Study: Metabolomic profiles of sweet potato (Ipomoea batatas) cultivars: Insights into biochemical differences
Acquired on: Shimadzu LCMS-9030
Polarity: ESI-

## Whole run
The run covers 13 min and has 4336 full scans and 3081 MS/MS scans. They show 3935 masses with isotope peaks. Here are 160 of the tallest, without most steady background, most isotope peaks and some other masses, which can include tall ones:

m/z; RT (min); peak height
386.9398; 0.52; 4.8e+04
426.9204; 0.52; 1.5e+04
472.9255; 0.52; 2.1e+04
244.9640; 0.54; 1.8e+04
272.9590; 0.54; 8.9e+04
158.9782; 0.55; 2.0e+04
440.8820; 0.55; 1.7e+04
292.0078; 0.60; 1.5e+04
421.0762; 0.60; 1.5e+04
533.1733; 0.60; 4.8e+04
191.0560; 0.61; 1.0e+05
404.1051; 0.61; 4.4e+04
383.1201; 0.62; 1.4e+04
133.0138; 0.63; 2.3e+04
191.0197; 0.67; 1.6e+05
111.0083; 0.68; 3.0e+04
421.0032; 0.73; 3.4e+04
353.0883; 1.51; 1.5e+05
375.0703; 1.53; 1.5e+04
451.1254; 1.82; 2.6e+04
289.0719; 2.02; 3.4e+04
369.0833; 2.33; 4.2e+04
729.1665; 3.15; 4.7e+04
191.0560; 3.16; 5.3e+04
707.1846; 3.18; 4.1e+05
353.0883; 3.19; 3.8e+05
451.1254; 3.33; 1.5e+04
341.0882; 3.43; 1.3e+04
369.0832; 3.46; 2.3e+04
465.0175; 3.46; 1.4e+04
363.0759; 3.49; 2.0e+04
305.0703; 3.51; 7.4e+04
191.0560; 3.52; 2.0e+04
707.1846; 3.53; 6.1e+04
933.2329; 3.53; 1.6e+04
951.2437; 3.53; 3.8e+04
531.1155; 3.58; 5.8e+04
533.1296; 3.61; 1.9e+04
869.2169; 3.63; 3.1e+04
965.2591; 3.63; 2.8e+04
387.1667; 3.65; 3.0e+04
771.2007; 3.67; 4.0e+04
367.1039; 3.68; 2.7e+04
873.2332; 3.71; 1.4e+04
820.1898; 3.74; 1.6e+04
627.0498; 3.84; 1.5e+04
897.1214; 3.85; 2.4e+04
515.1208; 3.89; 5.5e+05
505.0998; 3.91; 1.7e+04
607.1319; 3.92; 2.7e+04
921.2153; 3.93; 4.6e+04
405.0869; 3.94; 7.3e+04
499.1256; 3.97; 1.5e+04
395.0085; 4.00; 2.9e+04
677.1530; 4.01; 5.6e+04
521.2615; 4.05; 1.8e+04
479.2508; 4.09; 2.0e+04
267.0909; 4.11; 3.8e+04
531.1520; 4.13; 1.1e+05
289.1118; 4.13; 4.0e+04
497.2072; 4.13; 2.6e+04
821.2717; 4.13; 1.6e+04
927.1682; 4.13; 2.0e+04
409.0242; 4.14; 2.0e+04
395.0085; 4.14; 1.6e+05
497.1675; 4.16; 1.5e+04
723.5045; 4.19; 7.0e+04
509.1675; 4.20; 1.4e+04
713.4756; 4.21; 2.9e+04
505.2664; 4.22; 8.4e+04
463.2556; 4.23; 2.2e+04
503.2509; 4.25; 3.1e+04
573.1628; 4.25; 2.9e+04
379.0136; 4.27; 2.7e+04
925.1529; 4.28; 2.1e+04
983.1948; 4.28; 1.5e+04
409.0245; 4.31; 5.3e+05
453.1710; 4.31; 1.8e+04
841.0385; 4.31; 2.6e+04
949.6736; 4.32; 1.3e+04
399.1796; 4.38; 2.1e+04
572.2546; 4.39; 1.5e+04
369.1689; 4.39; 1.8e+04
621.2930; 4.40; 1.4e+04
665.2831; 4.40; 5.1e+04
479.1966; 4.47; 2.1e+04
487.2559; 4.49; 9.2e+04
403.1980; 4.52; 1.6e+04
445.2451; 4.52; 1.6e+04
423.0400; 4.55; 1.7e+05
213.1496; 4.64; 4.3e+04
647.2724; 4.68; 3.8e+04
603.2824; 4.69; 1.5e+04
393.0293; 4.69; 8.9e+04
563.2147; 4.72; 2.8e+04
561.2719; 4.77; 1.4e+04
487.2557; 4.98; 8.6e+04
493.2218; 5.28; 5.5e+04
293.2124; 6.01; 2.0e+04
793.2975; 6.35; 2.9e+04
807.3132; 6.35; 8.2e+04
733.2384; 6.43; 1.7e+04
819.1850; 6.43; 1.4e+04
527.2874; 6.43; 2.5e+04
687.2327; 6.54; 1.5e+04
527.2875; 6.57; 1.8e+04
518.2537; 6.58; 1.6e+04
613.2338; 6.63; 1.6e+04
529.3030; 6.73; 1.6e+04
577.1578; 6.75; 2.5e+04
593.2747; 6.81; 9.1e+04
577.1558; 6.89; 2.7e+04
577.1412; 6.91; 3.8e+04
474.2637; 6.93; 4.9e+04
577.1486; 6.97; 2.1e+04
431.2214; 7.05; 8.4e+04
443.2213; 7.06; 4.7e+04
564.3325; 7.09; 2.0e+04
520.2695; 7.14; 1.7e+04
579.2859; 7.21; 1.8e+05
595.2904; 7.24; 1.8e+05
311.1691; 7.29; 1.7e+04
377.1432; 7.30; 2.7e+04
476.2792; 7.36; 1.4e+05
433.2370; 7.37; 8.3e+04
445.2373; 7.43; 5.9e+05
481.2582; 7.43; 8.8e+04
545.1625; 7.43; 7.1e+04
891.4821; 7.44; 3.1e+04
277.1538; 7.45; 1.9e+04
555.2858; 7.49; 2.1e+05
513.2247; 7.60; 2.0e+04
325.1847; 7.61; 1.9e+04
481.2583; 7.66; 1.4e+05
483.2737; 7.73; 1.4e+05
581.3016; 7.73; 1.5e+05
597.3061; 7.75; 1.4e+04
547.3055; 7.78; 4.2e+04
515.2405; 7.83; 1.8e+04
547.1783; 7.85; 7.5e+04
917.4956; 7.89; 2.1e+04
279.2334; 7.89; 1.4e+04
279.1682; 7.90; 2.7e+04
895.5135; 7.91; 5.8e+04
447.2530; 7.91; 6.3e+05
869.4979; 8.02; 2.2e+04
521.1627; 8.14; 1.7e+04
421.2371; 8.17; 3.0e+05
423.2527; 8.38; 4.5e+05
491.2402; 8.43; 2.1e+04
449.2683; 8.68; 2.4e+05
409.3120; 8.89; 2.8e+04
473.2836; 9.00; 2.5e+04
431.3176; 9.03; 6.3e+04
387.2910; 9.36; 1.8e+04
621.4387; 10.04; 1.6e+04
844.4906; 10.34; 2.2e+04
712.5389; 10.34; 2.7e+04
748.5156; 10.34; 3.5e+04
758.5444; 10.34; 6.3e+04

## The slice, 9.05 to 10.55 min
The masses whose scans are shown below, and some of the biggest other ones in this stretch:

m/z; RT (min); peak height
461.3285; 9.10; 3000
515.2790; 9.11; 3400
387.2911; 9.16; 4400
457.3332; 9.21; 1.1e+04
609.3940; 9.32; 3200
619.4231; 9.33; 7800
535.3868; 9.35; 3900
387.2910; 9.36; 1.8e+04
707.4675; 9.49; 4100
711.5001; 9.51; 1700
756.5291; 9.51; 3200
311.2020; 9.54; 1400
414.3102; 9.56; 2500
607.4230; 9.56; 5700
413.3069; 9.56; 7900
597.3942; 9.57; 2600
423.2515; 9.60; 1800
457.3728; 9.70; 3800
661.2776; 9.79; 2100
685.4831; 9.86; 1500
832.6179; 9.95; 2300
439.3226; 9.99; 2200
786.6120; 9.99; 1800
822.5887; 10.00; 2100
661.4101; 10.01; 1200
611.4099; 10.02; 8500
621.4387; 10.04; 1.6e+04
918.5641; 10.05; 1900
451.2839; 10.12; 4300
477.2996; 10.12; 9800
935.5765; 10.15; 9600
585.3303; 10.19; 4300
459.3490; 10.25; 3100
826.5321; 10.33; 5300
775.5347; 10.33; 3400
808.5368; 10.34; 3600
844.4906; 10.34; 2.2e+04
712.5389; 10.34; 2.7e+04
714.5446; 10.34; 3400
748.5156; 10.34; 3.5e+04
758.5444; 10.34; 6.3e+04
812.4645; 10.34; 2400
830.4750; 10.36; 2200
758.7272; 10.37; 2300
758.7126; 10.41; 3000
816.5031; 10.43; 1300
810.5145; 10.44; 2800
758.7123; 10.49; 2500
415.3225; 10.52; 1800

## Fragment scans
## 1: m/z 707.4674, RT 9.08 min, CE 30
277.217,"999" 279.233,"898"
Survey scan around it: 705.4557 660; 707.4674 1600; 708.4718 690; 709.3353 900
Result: Probably PA 35:2, C38H71O8P, as [M+Na-2H]-. This ion alone may not settle the call. Confidence 0.83.
Peak formulas, by exact mass:
- m/z 279.233 C18H31O2-
- m/z 277.217 C18H29O2-

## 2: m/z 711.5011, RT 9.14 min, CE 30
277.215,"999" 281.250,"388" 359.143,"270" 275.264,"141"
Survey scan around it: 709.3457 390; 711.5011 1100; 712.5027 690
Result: The ion is C40H72O8P-. This scan alone may not settle the call.

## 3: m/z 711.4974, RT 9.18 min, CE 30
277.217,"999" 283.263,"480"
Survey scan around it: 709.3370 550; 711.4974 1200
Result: Tentatively CCC=CCC=CCC=CCCCCCCCC(=O)OC(COC(=O)CCCCCCCCCCCCCCCCC)COP(=O)(O)OC or a related isomer (C40H73O8P, [M-H]-). Confidence 0.50. Class: Glycerophospholipids.
Peak formulas, by exact mass:
- m/z 283.263 C18H35O2-
- m/z 277.217 C18H29O2-

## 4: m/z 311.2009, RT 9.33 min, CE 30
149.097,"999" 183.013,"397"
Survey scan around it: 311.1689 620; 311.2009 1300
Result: C21H27O2-; most likely C21H28O2 as [M-H]-. No structure assigned. Confidence 0.78.
Possible structures for C21H28O2 [M-H]- (probability):
- 0.10 2-[(3,5-diethyl-2-hydroxyphenyl)methyl]-4,6-diethylphenol, CCc1cc(CC)c(O)c(Cc2cc(CC)cc(CC)c2O)c1
- 0.07 Cc1cc(Cc2cc(C)c(C(C)C)cc2O)c(O)cc1C(C)C
- 0.06 2-tert-butyl-6-[(3-tert-butyl-2-hydroxyphenyl)methyl]phenol, CC(C)(C)c1cccc(Cc2cccc(C(C)(C)C)c2O)c1O
- 0.06 4-tert-butyl-2-[(5-tert-butyl-2-hydroxyphenyl)methyl]phenol, CC(C)(C)c1ccc(O)c(Cc2cc(C(C)(C)C)ccc2O)c1
- 0.71 something else
Peak formulas, by exact mass:
- m/z 149.097 C10H13O-

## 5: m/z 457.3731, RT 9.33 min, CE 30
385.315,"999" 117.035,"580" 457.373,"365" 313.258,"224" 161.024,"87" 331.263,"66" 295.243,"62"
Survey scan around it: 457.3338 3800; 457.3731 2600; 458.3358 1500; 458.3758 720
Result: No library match. Ranked ion formulas (unconfirmed): C27H53O3S-, score 0.33. The spectrum may be mixed.

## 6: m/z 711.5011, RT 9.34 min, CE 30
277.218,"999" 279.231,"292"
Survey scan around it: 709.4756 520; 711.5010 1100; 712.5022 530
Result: C40H72O8P-; most likely C40H73O8P as [M-H]-. No structure assigned. Confidence 0.88. Class: Glycerophospholipids. This scan alone may not settle the call.
Peak formulas, by exact mass:
- m/z 277.218 C18H29O2-

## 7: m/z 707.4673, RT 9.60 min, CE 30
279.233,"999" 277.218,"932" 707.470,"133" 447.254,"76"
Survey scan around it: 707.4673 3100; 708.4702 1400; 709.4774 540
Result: C40H68O8P-; most likely C40H69O8P as [M-H]-. No structure assigned. Confidence 0.98. Class: Glycerophospholipids.
Possible structures for C40H69O8P [M-H]- (probability):
- 0.16 CCCCCC=CCC=CCC=CCCCCC(=O)OCC(COP(=O)(O)OC)OC(=O)CCCCCCCC=CCC=CCCCCC (in silico)
- 0.84 something else
Peak formulas, by exact mass:
- m/z 707.470 C40H68O8P- (precursor)
- m/z 279.233 C18H31O2-
- m/z 277.218 C18H29O2-

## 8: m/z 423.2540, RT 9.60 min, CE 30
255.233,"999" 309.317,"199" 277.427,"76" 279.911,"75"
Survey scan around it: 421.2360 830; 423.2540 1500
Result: C20H40O7P-; most likely C20H41O7P as [M-H]-. No structure assigned. This scan alone may not settle the call. Confidence 0.80.
Possible structures for C20H41O7P [M-H]- (probability):
- 0.39 CCCCCCCCCCCCCCCC(=O)OCC(O)COP(=O)(O)OC
- 0.03 CCCCCCCCCCCCCCCC(=O)OC(CO)COP(=O)(O)OC (in silico)
- 0.03 (2-methoxy-3-phosphonooxypropyl) hexadecanoate, CCCCCCCCCCCCCCCC(=O)OCC(COP(=O)(O)O)OC
- 0.55 something else
Peak formulas, by exact mass:
- m/z 255.233 C16H31O2-

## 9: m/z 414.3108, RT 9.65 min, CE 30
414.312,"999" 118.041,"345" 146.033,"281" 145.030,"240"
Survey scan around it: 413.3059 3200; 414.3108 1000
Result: The ion is C27H41O3-. What was isolated is the M+1 isotope of that ion.

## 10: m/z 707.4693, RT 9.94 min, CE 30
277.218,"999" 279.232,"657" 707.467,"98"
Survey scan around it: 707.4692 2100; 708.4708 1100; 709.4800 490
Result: C40H68O8P-; most likely C40H69O8P as [M-H]-. No structure assigned. Confidence 0.98. Class: Glycerophospholipids.
Possible structures for C40H69O8P [M-H]- (probability):
- 0.16 CCCCCC=CCC=CCC=CCCCCC(=O)OCC(COP(=O)(O)OC)OC(=O)CCCCCCCC=CCC=CCCCCC (in silico)
- 0.84 something else
Peak formulas, by exact mass:
- m/z 707.467 C40H68O8P- (precursor)
- m/z 279.232 C18H31O2-
- m/z 277.218 C18H29O2-

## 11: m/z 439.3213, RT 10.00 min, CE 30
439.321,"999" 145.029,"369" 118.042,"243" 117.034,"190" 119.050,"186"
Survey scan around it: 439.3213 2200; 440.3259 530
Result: C29H43O3-; most likely C29H44O3 as [M-H]-. No structure assigned. This scan alone may not settle the call. Confidence 0.71.
Peak formulas, by exact mass:
- m/z 439.321 C29H43O3- (precursor)
- m/z 145.029 C9H5O2-
- m/z 119.050 C8H7O-
- m/z 118.042 C8H6O-•
- m/z 117.034 C8H5O-

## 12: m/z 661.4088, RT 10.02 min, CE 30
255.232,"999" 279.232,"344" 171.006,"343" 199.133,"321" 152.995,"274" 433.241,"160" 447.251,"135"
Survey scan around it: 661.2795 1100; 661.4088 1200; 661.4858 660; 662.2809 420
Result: C34H62O10P-; most likely C34H63O10P as [M-H]-. No structure assigned. Confidence 0.72. The spectrum may be mixed.
Peak formulas, by exact mass:
- m/z 447.251 C22H40O7P-
- m/z 279.232 C18H31O2-
- m/z 255.232 C16H31O2-
- m/z 199.133 C11H19O3-
- m/z 171.006 C3H8O6P-
- m/z 152.995 C3H6O5P-

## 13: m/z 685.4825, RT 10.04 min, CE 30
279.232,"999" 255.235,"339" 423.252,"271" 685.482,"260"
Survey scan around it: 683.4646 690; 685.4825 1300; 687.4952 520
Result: CCCCCC=CCC=CCCCCCCCC(=O)OC(COC(=O)CCCCCCCCCCCCCCC)COP(=O)(O)OC or a close isomer (C38H71O8P, [M-H]-). Confidence 0.96. Class: Glycerophospholipids.
Possible structures for C38H71O8P [M-H]- (probability):
- 0.16 CCCCCC=CCC=CCCCCCCCC(=O)OC(COC(=O)CCCCCCCCCCCCCCC)COP(=O)(O)OC
- 0.05 CCCCCCCC=CCCCCCCCC(=O)OCC(COP(=O)(O)OC)OC(=O)CCCCCCCC=CCCCCCCC
- 0.04 CCCCCCC=CCC=CCCCCCCCC(=O)OC(COC(=O)CCCCCCCCCCCCCC)COP(=O)(O)OC
- 0.03 CCCCCC=CCC=CCCCCCCCC(=O)OCC(COP(=O)(O)OC)OC(=O)CCCCCCCCCCCCCCC (in silico)
- 0.72 something else
Peak formulas, by exact mass:
- m/z 685.482 C38H70O8P- (precursor)
- m/z 423.252 C20H40O7P-
- m/z 279.232 C18H31O2-

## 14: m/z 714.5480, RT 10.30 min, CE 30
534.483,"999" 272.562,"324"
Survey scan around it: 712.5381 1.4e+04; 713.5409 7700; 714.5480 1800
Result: Best ion formula, uncertain: C40H74NO9-. What was isolated is the M+2 isotope of that ion.

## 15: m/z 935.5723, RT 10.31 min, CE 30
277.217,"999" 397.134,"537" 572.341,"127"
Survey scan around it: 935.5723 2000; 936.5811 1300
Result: Best ion formula, uncertain: C60H71N8O2-. Confidence 0.52.
Peak formulas, by exact mass:
- m/z 572.341 C39H44N2O2-•
- m/z 397.134 C28H17N2O-
- m/z 277.217 C18H29O2-

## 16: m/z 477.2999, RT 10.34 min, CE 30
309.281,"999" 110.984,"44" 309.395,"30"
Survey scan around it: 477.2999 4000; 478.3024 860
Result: Best ion formula, uncertain: C29H42NaO4-. This ion alone may not settle the call. Confidence 0.63.
Peak formulas, by exact mass:
- m/z 309.281 C20H37O2-

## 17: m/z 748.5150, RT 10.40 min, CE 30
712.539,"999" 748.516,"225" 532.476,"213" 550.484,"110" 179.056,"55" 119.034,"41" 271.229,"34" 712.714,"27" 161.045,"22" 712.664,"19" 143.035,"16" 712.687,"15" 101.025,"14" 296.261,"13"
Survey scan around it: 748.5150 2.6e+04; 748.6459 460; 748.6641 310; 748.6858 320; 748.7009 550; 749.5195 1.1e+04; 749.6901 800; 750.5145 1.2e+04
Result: The ion is C40H75ClNO9-.

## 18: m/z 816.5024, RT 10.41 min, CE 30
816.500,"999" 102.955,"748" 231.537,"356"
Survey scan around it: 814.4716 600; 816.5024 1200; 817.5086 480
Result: Best ion formula, uncertain: C41H76ClNNaO11-. This ion alone may not settle the call.

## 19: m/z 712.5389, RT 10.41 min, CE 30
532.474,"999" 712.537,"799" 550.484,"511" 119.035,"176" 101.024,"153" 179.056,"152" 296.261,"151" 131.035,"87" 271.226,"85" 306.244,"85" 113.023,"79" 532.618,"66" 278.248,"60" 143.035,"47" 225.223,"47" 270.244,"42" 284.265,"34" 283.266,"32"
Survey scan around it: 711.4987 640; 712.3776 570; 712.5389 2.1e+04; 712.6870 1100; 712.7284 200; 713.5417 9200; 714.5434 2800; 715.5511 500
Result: Comes out with scan 17, and the two masses fit one molecule, C40H75NO9, as [M+Cl]- there and [M-H]- here. That would make the ion C40H74NO9-.
Peak formulas, by exact mass:
- m/z 712.537 C40H74NO9- (precursor)
- m/z 550.484 C34H64NO4-
- m/z 532.474 C34H62NO3-
- m/z 306.244 C19H32NO2-
- m/z 278.248 C18H32NO-
- m/z 270.244 C16H32NO2-
- m/z 225.223 C15H29O-
- m/z 179.056 C6H11O6-
- m/z 143.035 C6H7O4-
- m/z 131.035 C5H7O4-
- m/z 119.035 C4H7O4-
- m/z 113.023 C5H5O3-
- m/z 101.024 C4H5O3-

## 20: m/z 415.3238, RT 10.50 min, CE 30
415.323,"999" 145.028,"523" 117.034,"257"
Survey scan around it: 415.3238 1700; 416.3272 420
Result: Best ion formula, uncertain: C27H43O3-. This scan alone may not settle the call.

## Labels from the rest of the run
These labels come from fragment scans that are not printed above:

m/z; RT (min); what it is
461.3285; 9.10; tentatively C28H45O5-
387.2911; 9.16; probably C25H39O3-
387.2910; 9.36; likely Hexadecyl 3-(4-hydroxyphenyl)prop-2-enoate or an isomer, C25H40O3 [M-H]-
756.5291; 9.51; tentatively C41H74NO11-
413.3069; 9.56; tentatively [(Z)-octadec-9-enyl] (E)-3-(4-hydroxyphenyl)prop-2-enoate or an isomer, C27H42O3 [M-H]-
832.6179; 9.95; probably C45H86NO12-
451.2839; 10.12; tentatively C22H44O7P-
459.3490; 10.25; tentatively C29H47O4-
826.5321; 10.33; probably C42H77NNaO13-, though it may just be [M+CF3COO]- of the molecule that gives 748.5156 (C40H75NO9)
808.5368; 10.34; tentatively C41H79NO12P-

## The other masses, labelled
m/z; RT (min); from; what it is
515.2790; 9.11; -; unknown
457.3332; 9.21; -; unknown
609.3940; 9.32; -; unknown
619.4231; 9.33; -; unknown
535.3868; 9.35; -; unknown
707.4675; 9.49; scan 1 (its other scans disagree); likely PA 35:2, C38H71O8P [M+Na-2H]-
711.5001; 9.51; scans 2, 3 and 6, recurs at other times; tentatively CCC=CCC=CCC=CCCCCCCCC(=O)OC(COC(=O)CCCCCCCCCCCCCCCCC)COP(=O)(O)OC or an isomer, C40H73O8P [M-H]- (perhaps background, or a peak's tail)
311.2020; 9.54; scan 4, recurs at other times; probably C21H28O2 [M-H]- (perhaps background, or a peak's tail)
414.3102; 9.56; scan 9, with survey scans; probably an isotope peak of 413.3069
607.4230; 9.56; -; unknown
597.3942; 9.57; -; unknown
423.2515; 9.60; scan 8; probably C20H41O7P [M-H]-
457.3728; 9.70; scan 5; unknown
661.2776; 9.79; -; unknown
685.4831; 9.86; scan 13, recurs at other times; CCCCCC=CCC=CCCCCCCCC(=O)OC(COC(=O)CCCCCCCCCCCCCCC)COP(=O)(O)OC or an isomer, C38H71O8P [M-H]- (perhaps background, or a peak's tail)
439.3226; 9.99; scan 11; probably C29H44O3 [M-H]-
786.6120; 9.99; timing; probably [M-H]- of the molecule that gives 832.6179 (C44H85NO10)
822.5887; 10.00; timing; probably [M+Cl]- of the molecule that gives 832.6179 (C44H85NO10)
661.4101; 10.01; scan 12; probably C34H63O10P [M-H]- (the spectrum may be mixed)
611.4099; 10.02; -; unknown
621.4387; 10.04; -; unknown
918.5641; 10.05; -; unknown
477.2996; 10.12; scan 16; tentatively C29H42NaO4-
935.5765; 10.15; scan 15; tentatively C60H71N8O2-
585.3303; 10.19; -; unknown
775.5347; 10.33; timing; probably [M+NO3]- of the molecule that gives 748.5156 (C40H75NO9)
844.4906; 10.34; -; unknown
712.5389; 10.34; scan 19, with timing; probably [M-H]- of the molecule that gives 748.5156 (C40H75NO9)
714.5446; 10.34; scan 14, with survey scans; probably an isotope peak of 712.5389
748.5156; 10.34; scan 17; probably C40H75ClNO9-, which with 712.5389, 758.5444 and 775.5347 fits [M+Cl]- of C40H75NO9
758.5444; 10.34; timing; probably [M+HCOO]- of the molecule that gives 748.5156 (C40H75NO9)
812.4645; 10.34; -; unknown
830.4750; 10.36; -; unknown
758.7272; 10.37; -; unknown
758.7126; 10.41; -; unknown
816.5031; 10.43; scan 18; tentatively C41H76ClNNaO11-
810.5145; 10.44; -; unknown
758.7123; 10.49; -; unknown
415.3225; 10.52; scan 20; tentatively C27H43O3-

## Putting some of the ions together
- At 9.95 min, 3 masses probably come from one molecule, C44H85NO10: 832.6179 [M+HCOO]-, 786.6120 [M-H]- and 822.5887 [M+Cl]-.
- At 10.34 min, 4 masses probably come from one molecule, C40H75NO9: 748.5156 [M+Cl]-, 712.5389 [M-H]-, 758.5444 [M+HCOO]- and 775.5347 [M+NO3]-.